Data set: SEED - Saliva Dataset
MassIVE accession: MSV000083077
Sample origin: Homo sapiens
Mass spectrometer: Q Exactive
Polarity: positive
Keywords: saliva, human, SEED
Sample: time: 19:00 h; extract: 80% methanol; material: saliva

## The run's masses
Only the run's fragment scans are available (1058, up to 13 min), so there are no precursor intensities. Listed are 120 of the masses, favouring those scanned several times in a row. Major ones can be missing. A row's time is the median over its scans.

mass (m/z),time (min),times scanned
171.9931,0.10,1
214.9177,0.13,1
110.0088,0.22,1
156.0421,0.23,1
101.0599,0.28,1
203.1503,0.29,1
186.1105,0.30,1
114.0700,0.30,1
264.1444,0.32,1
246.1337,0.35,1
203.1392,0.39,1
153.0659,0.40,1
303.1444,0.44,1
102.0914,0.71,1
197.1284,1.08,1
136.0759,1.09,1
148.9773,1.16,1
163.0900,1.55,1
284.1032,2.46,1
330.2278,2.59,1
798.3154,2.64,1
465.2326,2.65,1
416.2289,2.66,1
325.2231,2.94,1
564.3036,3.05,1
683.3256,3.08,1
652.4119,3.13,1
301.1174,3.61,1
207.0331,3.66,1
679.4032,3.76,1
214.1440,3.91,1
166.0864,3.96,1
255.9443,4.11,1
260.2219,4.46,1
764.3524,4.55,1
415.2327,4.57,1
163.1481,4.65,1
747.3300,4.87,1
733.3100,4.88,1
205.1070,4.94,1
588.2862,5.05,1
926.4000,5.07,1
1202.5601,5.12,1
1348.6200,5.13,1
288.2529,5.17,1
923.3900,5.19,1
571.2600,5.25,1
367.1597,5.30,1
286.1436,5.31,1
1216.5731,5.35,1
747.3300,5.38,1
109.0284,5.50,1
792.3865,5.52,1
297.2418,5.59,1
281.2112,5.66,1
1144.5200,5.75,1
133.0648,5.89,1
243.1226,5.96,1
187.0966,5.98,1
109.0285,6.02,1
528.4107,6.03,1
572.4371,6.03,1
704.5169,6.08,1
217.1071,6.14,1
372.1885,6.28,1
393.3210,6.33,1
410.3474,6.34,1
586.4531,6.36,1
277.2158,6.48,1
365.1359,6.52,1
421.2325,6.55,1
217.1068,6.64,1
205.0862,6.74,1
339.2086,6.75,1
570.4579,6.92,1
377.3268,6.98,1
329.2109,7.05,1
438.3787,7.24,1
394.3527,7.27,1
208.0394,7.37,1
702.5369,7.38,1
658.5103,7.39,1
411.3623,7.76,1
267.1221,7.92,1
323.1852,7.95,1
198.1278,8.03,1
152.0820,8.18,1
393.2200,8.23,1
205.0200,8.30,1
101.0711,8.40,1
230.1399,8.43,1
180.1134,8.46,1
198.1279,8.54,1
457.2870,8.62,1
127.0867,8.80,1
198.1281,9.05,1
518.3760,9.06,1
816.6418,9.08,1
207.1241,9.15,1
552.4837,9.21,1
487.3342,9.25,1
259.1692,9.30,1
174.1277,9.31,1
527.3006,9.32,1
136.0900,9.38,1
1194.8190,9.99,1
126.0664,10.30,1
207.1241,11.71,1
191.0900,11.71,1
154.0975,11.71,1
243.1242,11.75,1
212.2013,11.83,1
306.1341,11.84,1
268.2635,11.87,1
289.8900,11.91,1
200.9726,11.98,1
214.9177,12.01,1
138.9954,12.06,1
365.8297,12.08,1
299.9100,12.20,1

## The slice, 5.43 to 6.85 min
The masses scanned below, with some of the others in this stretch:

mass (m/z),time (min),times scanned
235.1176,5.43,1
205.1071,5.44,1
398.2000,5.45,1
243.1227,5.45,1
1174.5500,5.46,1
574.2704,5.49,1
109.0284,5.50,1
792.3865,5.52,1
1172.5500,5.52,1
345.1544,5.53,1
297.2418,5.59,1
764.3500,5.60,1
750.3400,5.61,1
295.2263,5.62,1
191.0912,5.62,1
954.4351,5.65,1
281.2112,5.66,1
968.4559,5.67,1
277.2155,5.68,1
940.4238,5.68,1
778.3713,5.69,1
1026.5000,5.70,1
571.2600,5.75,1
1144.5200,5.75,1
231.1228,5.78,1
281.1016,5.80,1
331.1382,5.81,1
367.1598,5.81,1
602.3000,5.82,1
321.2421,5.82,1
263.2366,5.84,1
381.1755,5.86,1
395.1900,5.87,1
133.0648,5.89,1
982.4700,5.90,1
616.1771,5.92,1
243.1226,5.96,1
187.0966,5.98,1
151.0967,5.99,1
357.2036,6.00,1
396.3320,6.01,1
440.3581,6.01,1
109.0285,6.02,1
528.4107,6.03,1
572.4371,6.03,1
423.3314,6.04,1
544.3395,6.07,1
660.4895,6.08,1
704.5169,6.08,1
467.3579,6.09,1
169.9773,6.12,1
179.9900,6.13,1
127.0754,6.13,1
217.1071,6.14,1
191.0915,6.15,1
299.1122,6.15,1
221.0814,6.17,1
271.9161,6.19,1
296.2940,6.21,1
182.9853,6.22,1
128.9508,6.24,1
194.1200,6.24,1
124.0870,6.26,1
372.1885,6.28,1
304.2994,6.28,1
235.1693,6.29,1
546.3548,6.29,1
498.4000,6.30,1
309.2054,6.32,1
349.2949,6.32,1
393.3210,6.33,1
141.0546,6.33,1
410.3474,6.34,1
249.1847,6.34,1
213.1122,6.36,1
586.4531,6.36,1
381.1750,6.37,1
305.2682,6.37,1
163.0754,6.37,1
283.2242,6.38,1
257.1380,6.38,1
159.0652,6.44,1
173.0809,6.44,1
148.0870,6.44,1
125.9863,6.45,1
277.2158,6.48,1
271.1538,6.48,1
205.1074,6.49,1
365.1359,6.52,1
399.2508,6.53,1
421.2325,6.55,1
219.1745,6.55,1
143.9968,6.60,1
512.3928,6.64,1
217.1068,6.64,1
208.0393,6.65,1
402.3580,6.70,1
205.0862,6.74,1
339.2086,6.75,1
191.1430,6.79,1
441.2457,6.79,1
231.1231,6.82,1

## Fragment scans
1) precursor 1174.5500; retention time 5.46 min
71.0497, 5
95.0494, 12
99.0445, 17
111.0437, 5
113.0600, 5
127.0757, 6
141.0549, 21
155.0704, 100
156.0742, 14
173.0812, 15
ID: Small ions: 173.0812 C8H13O4+, 155.0704 C8H11O3+, 141.0549 C7H9O3+, 127.0757 C7H11O2+, 113.0600 C6H9O2+, 99.0445 C5H7O2+, 95.0494 C6H7O+.

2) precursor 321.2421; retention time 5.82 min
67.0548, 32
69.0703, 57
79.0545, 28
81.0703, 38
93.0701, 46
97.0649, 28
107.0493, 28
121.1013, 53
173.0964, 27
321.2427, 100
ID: The ion is C20H33O3+. Confidence 0.99.
Fragment ions: 67.0548: C5H7+; 69.0703: C5H9+; 79.0545: C6H7+; 81.0703: C6H9+; 93.0701: C7H9+; 97.0649: C6H9O+; 107.0493: C7H7O+; 121.1013: C9H13+; 173.0964: C12H13O+; 321.2427: C20H33O3+ (precursor)

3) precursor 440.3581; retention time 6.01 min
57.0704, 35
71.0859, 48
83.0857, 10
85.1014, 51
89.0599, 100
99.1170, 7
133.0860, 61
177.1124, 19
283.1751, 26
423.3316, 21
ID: [M+NH4]+ of C22H46O7; a weak lead is CCCCCCCCCCOCCOCCOCCOCCOCCOCCO or something close to it. Confidence 0.64. Likely class: Organooxygen compounds.
Fragment ions: 57.0704: C4H9+; 71.0859: C5H11+; 83.0857: C6H11+; 85.1014: C6H13+; 89.0599: C4H9O2+; 99.1170: C7H15+; 133.0860: C6H13O3+; 177.1124: C8H17O4+; 283.1751: C12H27O7+; 423.3316: C22H47O7+ loss of NH3

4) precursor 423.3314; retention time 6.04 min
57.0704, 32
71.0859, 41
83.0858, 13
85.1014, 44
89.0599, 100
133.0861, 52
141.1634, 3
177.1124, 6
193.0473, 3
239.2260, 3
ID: Comes out with scan 3, and the two masses fit one molecule, C22H46O7, as [M+NH4]+ there and [M+H]+ here. The ion is then C22H47O7+.
Fragment ions: 57.0704: C4H9+; 71.0859: C5H11+; 83.0858: C6H11+; 85.1014: C6H13+; 89.0599: C4H9O2+; 133.0861: C6H13O3+; 177.1124: C8H17O4+

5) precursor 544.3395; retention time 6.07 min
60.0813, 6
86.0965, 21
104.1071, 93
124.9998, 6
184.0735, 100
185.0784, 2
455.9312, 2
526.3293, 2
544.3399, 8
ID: LPC 20:4, C28H50NO7P, [M+H]+; lysophosphatidylcholine by its class-specific fragments.
Fragment ions: 60.0813: C3H10N+; 86.0965: C5H12N+; 104.1071: C5H14NO+; 124.9998: C2H6O4P+; 184.0735: C5H15NO4P+; 544.3399: C28H51NO7P+ (precursor)

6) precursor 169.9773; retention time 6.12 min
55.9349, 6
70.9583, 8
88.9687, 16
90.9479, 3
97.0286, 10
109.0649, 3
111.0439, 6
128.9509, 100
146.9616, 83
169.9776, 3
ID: Reads as inorganic or metal-containing ion. Confidence 0.80.

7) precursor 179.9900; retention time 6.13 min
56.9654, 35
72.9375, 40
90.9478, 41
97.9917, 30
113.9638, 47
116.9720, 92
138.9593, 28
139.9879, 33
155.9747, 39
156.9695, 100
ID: Reads as inorganic or metal-containing ion. Confidence 0.80.

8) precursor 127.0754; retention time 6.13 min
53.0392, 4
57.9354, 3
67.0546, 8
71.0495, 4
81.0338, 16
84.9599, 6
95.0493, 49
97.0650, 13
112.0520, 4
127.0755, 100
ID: Likely formula C7H10O2 ([M+H]+, ion C7H11O2+). Confidence 0.75.
Fragment ions: 53.0392: C4H5+ loss of C3H6O2; 67.0546: C5H7+ loss of C2H4O2; 71.0495: C4H7O+ loss of C3H4O; 81.0338: C5H5O+ loss of C2H6O; 95.0493: C6H7O+ loss of CH4O; 97.0650: C6H9O+ loss of CH2O; 127.0755: C7H11O2+ (precursor)

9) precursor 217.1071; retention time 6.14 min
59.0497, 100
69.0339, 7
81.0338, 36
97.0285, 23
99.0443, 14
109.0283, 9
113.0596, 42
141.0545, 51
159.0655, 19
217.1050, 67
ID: Small ions: 159.0655 C7H11O4+, 141.0545 C7H9O3+, 113.0596 C6H9O2+, 99.0443 C5H7O2+, 97.0285 C5H5O2+, 81.0338 C5H5O+, 69.0339 C4H5O+, 59.0497 C3H7O+.

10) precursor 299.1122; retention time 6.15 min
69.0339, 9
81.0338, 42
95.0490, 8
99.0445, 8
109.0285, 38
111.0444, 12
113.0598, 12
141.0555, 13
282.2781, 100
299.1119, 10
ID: Tentative composition C14H19O7+. This ion alone may not settle the call. Confidence 0.57.
Fragment ions: 69.0339: C4H5O+; 81.0338: C5H5O+; 95.0490: C6H7O+; 99.0445: C5H7O2+; 109.0285: C6H5O2+; 111.0444: C6H7O2+; 113.0598: C6H9O2+; 141.0555: C7H9O3+; 299.1119: C14H19O7+ (precursor)

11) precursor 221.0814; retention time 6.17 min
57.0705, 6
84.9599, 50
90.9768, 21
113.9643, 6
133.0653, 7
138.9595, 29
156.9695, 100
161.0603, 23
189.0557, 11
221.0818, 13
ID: The ion is C12H13O4+. A better scan would help confirm this. Much of the strong signal is not assigned to this ion.

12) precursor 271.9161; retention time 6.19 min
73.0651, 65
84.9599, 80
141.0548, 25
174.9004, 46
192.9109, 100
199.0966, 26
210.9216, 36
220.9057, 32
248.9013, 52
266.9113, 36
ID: Reads as inorganic or metal-containing ion. Confidence 0.80.

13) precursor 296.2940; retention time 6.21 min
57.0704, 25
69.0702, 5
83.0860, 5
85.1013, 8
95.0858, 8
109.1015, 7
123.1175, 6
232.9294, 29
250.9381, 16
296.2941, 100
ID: Reads as inorganic or metal-containing ion. A better scan would help confirm this. Confidence 0.78.

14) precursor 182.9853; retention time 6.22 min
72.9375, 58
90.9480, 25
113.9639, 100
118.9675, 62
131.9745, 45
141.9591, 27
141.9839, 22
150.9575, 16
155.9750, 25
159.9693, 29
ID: Reads as inorganic or metal-containing ion. Confidence 0.80.

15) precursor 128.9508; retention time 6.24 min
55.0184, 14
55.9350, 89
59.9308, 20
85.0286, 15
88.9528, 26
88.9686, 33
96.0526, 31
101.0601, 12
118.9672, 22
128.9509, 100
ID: Reads as inorganic or metal-containing ion. A better scan would help confirm this. Confidence 0.78.

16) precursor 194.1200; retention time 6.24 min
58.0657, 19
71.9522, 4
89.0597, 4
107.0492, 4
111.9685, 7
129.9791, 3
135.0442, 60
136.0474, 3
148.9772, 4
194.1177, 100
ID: Likely formula C11H15NO2 ([M+H]+, ion C11H16NO2+). Confidence 0.86.
Fragment ions: 58.0657: C3H8N+; 107.0492: C7H7O+ loss of C4H9NO; 135.0442: C8H7O2+ loss of C3H9N; 194.1177: C11H16NO2+ (precursor)
Chance of each structure for C11H15NO2 [M+H]+: Butyl 4-aminobenzoate, CCCCOC(=O)c1ccc(N)cc1 35%; pentyl pyridine-4-carboxylate, CCCCCOC(=O)c1ccncc1 4%; none of these 61%

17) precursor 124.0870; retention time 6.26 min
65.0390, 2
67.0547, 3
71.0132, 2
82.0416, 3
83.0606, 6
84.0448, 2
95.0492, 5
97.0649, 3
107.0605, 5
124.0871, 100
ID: The ion is C6H10N3+.

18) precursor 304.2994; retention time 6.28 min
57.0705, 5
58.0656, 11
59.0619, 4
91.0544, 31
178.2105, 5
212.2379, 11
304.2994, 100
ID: Benzododecinium, CCCCCCCCCCCC[N+](C)(C)Cc1ccccc1 or a close isomer (C21H38N, [M]+). Confidence 0.95. Likely class: Benzene and substituted derivatives.
Fragment ions: 57.0705: C4H9+; 58.0656: C3H8N+; 91.0544: C7H7+; 212.2379: C14H30N+ loss of C7H8; 304.2994: C21H38N+ (precursor)

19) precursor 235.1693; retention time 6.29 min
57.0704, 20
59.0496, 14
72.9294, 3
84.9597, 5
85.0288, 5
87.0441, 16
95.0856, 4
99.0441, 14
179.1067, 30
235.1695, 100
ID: The ion is C15H23O2+. Confidence 1.00.
Fragment ions: 57.0704: C4H9+; 59.0496: C3H7O+; 85.0288: C4H5O2+; 87.0441: C4H7O2+; 95.0856: C7H11+; 99.0441: C5H7O2+; 179.1067: C11H15O2+ loss of C4H8; 235.1695: C15H23O2+ (precursor)

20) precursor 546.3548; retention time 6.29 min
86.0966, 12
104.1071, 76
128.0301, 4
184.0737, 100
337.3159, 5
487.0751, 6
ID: [M+H]+ of LPC 20:3, C28H52NO7P (rule-based lipid annotation).
Fragment ions: 86.0966: C5H12N+; 104.1071: C5H14NO+; 184.0737: C5H15NO4P+

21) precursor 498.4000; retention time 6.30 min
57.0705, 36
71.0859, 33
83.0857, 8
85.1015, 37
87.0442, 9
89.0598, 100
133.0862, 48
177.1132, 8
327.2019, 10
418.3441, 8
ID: [M+NH4]+ of C25H52O8; a weak lead is CCCCCCCCCCCOCCOCCOCCOCCOCCOCCOCCO or something close to it. Confidence 0.69. Likely class: Organooxygen compounds.
Fragment ions: 57.0705: C4H9+; 71.0859: C5H11+; 83.0857: C6H11+; 85.1015: C6H13+; 87.0442: C4H7O2+; 89.0598: C4H9O2+; 133.0862: C6H13O3+; 177.1132: C8H17O4+; 327.2019: C14H31O8+

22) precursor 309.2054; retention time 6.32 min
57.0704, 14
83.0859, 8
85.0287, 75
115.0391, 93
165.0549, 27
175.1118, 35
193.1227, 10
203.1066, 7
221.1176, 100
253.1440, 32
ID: Likely formula C18H28O4 ([M+H]+, ion C18H29O4+). Confidence 0.82.
Fragment ions: 57.0704: C4H9+; 83.0859: C6H11+; 85.0287: C4H5O2+; 115.0391: C5H7O3+; 165.0549: C9H9O3+; 175.1118: C12H15O+; 193.1227: C12H17O2+; 221.1176: C13H17O3+ loss of C5H12O; 253.1440: C14H21O4+ loss of C4H8

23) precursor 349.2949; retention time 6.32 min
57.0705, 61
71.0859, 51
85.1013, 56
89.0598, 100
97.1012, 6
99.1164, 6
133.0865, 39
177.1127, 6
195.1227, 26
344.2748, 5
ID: Likely 2-[2-[2-(2-undecoxyethoxy)ethoxy]ethoxy]ethanol, CCCCCCCCCCCOCCOCCOCCOCCO or a close isomer (C19H40O5, [M+H]+). Confidence 0.71. Likely class: Organooxygen compounds.
Fragment ions: 57.0705: C4H9+; 71.0859: C5H11+; 85.1013: C6H13+; 97.1012: C7H13+; 99.1164: C7H15+; 195.1227: C8H19O5+

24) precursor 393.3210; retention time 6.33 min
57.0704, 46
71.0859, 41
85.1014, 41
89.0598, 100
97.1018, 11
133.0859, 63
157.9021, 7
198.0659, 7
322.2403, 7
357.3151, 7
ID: The ion is C21H45O6+. Confidence 1.00. Likely class: Organooxygen compounds.
Fragment ions: 57.0704: C4H9+; 71.0859: C5H11+; 85.1014: C6H13+; 97.1018: C7H13+

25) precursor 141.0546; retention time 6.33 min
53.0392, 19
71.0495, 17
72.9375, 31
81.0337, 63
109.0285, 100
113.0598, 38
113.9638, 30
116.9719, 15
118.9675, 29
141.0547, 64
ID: Likely formula C7H8O3 ([M+H]+, ion C7H9O3+). Confidence 0.81.
Fragment ions: 53.0392: C4H5+ loss of C3H4O3; 71.0495: C4H7O+ loss of C3H2O2; 81.0337: C5H5O+ loss of C2H4O2; 109.0285: C6H5O2+ loss of CH4O; 113.0598: C6H9O2+ loss of CO; 141.0547: C7H9O3+ (precursor)

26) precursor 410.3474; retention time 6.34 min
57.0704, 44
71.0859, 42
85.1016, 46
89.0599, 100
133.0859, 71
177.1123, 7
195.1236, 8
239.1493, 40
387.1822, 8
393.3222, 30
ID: [M+NH4]+ of C21H44O6; a weak lead is 2-[2-[2-[2-(2-undecoxyethoxy)ethoxy]ethoxy]ethoxy]ethanol, CCCCCCCCCCCOCCOCCOCCOCCOCCO or something close to it. Confidence 0.57. Likely class: Organooxygen compounds.
Fragment ions: 57.0704: C4H9+; 71.0859: C5H11+; 85.1016: C6H13+; 195.1236: C8H19O5+; 239.1493: C10H23O6+; 393.3222: C21H45O6+ loss of NH3

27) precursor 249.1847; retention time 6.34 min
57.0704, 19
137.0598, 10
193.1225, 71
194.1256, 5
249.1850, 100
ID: Likely 3',5'-Bis(tert-butyl)-4'-hydroxyacetophenone, CC(=O)c1cc(C(C)(C)C)c(O)c(C(C)(C)C)c1 (C16H24O2, [M+H]+). Confidence 0.76.
Fragment ions: 57.0704: C4H9+ (piece *C(C)(C)C); 137.0598: C8H9O2+; 193.1225: C12H17O2+ (piece *c1cc(C(C)=O)cc(C(C)(C)C)c1O); 249.1850: C16H25O2+ (precursor)
Chance of each structure for C16H24O2 [M+H]+: 3',5'-Bis(tert-butyl)-4'-hydroxyacetophenone, CC(=O)c1cc(C(C)(C)C)c(O)c(C(C)(C)C)c1 76%; 1-(3,5-ditert-butyl-2-hydroxyphenyl)ethanone, CC(=O)c1cc(C(C)(C)C)cc(C(C)(C)C)c1O 3%; 7-tert-butyl-2,2,8-trimethyl-3,4-dihydrochromen-6-ol, Cc1c2c(cc(O)c1C(C)(C)C)CCC(C)(C)O2 3%; none of these 18%

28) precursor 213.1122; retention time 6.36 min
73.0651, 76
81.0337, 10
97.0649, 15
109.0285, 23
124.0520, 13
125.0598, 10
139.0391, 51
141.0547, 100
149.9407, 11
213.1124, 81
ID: Likely formula C11H16O4 ([M+H]+, ion C11H17O4+). Confidence 0.85.
Fragment ions: 73.0651: C4H9O+; 81.0337: C5H5O+; 97.0649: C6H9O+; 109.0285: C6H5O2+; 124.0520: C7H8O2+•; 125.0598: C7H9O2+ loss of C4H8O2; 139.0391: C7H7O3+ loss of C4H10O; 141.0547: C7H9O3+ loss of C4H8O; 213.1124: C11H17O4+ (precursor)

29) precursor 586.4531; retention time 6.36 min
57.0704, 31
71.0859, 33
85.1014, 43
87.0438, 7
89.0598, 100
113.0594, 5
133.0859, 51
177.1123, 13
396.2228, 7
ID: [M+NH4]+ of C29H60O10; a weak lead is CCCCCCCCCCCOCCOCCOCCOCCOCCOCCOCCOCCOCCO or something close to it. Confidence 0.53. Likely class: Organooxygen compounds.
Fragment ions: 57.0704: C4H9+; 71.0859: C5H11+; 85.1014: C6H13+; 87.0438: C4H7O2+; 89.0598: C4H9O2+; 113.0594: C6H9O2+; 133.0859: C6H13O3+; 177.1123: C8H17O4+

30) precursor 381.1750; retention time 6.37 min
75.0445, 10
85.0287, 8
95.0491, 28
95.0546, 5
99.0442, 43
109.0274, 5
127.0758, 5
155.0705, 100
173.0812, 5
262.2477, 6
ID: Likely formula C16H28O10 ([M+H]+, ion C16H29O10+). Confidence 0.87.
Fragment ions: 75.0445: C3H7O2+; 85.0287: C4H5O2+; 95.0491: C6H7O+; 99.0442: C5H7O2+; 127.0758: C7H11O2+; 155.0705: C8H11O3+; 173.0812: C8H13O4+

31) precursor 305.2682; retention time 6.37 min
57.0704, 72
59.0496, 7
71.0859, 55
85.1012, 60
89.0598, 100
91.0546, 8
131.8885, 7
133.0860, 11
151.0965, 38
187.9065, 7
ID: [M+H]+ of C17H36O4; a weak lead is 2-[2-(2-undecoxyethoxy)ethoxy]ethanol, CCCCCCCCCCCOCCOCCOCCO or something close to it. Confidence 0.70. Likely class: Organooxygen compounds.
Fragment ions: 57.0704: C4H9+; 59.0496: C3H7O+; 71.0859: C5H11+; 85.1012: C6H13+; 91.0546: C7H7+; 151.0965: C6H15O4+

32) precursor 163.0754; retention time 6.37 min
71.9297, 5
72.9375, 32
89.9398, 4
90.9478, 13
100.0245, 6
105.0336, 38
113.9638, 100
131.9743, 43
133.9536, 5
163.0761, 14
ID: The ion is C10H11O2+. Much of the strong signal is not assigned to this ion.

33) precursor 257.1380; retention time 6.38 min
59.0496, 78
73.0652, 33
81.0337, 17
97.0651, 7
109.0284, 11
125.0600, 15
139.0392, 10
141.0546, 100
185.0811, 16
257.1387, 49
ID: Tentative formulas, best first: C13H21O5+ 0.82. If right, neutral C13H20O5, [M+H]+. Under C13H21O5+: assigned ions: 185.0811 C9H13O4+, 141.0546 C7H9O3+, 139.0392 C7H7O3+, 125.0600 C7H9O2+, 109.0284 C6H5O2+, 97.0651 C6H9O+, 81.0337 C5H5O+, 73.0652 C4H9O+, 59.0496 C3H7O+.

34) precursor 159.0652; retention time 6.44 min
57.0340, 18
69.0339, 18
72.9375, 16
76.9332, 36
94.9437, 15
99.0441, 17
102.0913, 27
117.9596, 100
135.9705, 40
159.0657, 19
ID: Reads as inorganic or metal-containing ion. Confidence 0.80.

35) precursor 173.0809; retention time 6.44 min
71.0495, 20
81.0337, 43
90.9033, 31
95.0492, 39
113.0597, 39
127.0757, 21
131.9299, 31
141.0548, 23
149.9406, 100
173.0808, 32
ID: Tentative composition C8H13O4+. Confidence 0.85.
Fragment ions: 71.0495: C4H7O+; 81.0337: C5H5O+ loss of C3H8O3; 95.0492: C6H7O+ loss of C2H6O3; 113.0597: C6H9O2+ loss of C2H4O2; 127.0757: C7H11O2+ loss of CH2O2; 141.0548: C7H9O3+ loss of CH4O; 173.0808: C8H13O4+ (precursor)

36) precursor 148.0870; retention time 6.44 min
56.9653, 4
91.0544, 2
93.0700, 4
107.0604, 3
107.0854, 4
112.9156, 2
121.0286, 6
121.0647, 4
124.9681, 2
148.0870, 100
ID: Tentative composition C8H10N3+.

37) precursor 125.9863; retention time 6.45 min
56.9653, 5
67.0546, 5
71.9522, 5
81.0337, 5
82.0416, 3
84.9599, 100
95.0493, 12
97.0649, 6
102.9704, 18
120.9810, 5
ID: Probably not a sample metabolite as such: calcium adduct ion, CaC3H4NO2+. Confidence 0.65.

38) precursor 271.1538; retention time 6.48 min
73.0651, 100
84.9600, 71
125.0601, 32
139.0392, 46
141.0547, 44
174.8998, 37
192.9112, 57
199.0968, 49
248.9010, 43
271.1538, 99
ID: Tentative composition C14H23O5+. This spectrum alone may not be enough to confirm it. Confidence 0.57.
Fragment ions: 73.0651: C4H9O+; 125.0601: C7H9O2+; 139.0392: C7H7O3+; 141.0547: C7H9O3+; 199.0968: C10H15O4+ loss of C4H8O; 271.1538: C14H23O5+ (precursor)

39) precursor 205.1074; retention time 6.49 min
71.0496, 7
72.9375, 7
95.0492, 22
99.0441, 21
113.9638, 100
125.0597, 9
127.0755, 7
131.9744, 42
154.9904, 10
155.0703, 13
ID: The ion is C9H17O5+. This ion alone may not settle the call. Much of the strong signal is not assigned to this ion.

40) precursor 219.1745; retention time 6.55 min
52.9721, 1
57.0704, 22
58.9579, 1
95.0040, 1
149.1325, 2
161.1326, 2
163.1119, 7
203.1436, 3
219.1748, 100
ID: The ion is C15H23O+. Confidence 1.00.
Fragment ions: 57.0704: C4H9+; 149.1325: C11H17+ loss of C4H6O; 161.1326: C12H17+ loss of C3H6O; 163.1119: C11H15O+ loss of C4H8; 203.1436: C14H19O+ loss of CH4; 219.1748: C15H23O+ (precursor)

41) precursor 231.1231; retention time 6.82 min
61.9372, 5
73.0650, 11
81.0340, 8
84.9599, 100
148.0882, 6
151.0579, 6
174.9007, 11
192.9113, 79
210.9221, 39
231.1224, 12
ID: Tentative composition C11H19O5+. This ion alone may not settle the call. Much of the strong signal is not assigned to this ion.

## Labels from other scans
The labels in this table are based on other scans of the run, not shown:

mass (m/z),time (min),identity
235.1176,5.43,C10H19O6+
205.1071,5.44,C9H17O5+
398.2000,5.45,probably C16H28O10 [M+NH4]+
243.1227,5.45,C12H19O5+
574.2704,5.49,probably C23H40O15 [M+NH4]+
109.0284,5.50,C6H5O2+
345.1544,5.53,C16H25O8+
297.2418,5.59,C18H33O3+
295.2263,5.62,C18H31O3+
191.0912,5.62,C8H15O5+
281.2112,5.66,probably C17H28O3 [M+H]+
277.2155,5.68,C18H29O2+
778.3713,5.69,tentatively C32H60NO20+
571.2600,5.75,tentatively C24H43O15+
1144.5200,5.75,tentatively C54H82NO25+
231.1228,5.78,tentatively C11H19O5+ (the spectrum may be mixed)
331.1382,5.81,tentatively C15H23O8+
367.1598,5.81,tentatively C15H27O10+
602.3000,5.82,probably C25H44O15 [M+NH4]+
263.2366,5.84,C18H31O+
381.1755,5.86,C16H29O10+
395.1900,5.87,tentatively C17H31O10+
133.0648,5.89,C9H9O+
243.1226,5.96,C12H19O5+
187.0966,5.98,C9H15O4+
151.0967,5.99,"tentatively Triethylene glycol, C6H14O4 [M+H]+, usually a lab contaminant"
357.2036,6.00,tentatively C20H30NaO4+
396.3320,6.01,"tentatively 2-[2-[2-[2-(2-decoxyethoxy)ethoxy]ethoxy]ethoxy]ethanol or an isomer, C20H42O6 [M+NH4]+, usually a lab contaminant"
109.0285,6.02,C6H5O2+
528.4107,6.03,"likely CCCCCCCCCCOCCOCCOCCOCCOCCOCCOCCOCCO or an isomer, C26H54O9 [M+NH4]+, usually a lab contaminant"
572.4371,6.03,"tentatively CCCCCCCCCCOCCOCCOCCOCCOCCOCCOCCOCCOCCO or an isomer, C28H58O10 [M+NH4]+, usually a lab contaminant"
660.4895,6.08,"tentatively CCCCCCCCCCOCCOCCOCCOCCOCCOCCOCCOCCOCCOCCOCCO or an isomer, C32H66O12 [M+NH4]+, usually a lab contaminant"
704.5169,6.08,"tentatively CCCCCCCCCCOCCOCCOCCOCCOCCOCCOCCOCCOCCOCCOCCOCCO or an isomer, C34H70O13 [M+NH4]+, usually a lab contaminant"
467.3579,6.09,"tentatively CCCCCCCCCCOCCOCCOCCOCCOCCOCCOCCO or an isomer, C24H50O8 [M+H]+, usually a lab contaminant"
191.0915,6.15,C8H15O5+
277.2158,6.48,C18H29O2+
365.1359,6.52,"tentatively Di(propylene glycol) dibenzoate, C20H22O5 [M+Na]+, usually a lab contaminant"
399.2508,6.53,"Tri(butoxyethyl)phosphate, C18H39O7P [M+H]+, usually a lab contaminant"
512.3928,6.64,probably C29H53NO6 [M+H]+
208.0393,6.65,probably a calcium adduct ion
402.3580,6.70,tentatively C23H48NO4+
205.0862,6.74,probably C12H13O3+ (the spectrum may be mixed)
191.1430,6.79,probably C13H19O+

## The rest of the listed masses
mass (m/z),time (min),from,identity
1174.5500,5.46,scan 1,unlabelled
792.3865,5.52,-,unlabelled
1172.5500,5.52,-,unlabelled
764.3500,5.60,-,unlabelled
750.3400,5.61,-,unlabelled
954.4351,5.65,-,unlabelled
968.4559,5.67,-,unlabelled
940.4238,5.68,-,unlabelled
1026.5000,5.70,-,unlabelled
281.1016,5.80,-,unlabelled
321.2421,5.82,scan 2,C20H33O3+
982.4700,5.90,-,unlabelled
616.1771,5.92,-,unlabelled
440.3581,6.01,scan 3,"tentatively CCCCCCCCCCOCCOCCOCCOCCOCCOCCO or an isomer, C22H46O7 [M+NH4]+, usually a lab contaminant"
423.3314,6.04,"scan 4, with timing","probably [M+H]+ of the molecule that gives 440.3581 (tentatively CCCCCCCCCCOCCOCCOCCOCCOCCOCCO or an isomer), usually a lab contaminant"
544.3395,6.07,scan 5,"LPC 20:4, C28H50NO7P [M+H]+"
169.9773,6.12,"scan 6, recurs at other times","probably an inorganic or metal-containing ion (perhaps background, or a peak's tail)"
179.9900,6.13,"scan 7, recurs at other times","probably an inorganic or metal-containing ion (perhaps background, or a peak's tail)"
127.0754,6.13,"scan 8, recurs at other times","probably C7H10O2 [M+H]+ (perhaps background, or a peak's tail)"
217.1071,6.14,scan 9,unlabelled
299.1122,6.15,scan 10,tentatively C14H19O7+
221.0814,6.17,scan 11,probably C12H13O4+ (the spectrum may be mixed)
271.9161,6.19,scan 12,probably an inorganic or metal-containing ion
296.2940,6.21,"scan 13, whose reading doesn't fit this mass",unlabelled
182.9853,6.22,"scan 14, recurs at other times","probably an inorganic or metal-containing ion (perhaps background, or a peak's tail)"
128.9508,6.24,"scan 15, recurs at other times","probably an inorganic or metal-containing ion (perhaps background, or a peak's tail)"
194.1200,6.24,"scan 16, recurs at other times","probably C11H15NO2 [M+H]+ (perhaps background, or a peak's tail)"
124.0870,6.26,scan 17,probably C6H10N3+
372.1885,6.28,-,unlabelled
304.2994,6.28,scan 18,"Benzododecinium or an isomer, C21H38N [M]+, usually a lab contaminant"
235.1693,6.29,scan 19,C15H23O2+
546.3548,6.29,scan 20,"LPC 20:3, C28H52NO7P [M+H]+"
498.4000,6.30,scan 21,"tentatively CCCCCCCCCCCOCCOCCOCCOCCOCCOCCOCCO or an isomer, C25H52O8 [M+NH4]+, usually a lab contaminant"
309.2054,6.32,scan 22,probably C18H28O4 [M+H]+
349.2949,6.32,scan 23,"likely 2-[2-[2-(2-undecoxyethoxy)ethoxy]ethoxy]ethanol or an isomer, C19H40O5 [M+H]+, usually a lab contaminant"
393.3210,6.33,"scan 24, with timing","probably [M+H]+ of the molecule that gives 410.3474 (C21H44O6), usually a lab contaminant"
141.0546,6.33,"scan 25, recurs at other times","probably C7H8O3 [M+H]+ (perhaps background, or a peak's tail)"
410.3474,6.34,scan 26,"tentatively 2-[2-[2-[2-(2-undecoxyethoxy)ethoxy]ethoxy]ethoxy]ethanol or an isomer, C21H44O6 [M+NH4]+, usually a lab contaminant"
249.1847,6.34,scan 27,"likely 3',5'-Bis(tert-butyl)-4'-hydroxyacetophenone, C16H24O2 [M+H]+, usually a lab contaminant"
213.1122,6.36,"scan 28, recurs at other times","probably C11H16O4 [M+H]+ (perhaps background, or a peak's tail)"
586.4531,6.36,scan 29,"tentatively CCCCCCCCCCCOCCOCCOCCOCCOCCOCCOCCOCCOCCO or an isomer, C29H60O10 [M+NH4]+, usually a lab contaminant"
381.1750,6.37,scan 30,probably C16H28O10 [M+H]+
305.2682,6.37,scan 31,"tentatively 2-[2-(2-undecoxyethoxy)ethoxy]ethanol or an isomer, C17H36O4 [M+H]+, usually a lab contaminant"
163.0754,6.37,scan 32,probably C10H11O2+ (the spectrum may be mixed)
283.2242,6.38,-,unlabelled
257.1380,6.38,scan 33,unlabelled
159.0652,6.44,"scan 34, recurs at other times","probably an inorganic or metal-containing ion (perhaps background, or a peak's tail)"
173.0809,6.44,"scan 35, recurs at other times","tentatively C8H13O4+ (perhaps background, or a peak's tail)"
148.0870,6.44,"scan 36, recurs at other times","tentatively C8H10N3+ (perhaps background, or a peak's tail)"
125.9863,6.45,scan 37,probably a calcium adduct ion
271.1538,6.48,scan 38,tentatively C14H23O5+
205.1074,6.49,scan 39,probably C9H17O5+ (the spectrum may be mixed)
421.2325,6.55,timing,"probably [M+Na]+ of the molecule that gives 399.2508 (Tri(butoxyethyl)phosphate), usually a lab contaminant"
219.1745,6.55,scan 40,C15H23O+
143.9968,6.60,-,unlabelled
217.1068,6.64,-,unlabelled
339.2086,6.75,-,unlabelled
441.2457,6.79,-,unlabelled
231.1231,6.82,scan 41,tentatively C11H19O5+ (the spectrum may be mixed)

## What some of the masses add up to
- At 6.01 min, 2 masses probably come from one molecule, tentatively CCCCCCCCCCOCCOCCOCCOCCOCCOCCO or an isomer (C22H46O7), usually a lab contaminant: 440.3581 [M+NH4]+ and 423.3314 [M+H]+.
- At 6.34 min, 2 masses probably come from one molecule, tentatively 2-[2-[2-[2-(2-undecoxyethoxy)ethoxy]ethoxy]ethoxy]ethanol or an isomer (C21H44O6), usually a lab contaminant: 410.3474 [M+NH4]+ and 393.3210 [M+H]+.
- At 6.53 min, 2 masses probably come from one molecule, Tri(butoxyethyl)phosphate (C18H39O7P), usually a lab contaminant: 399.2508 [M+H]+ and 421.2325 [M+Na]+.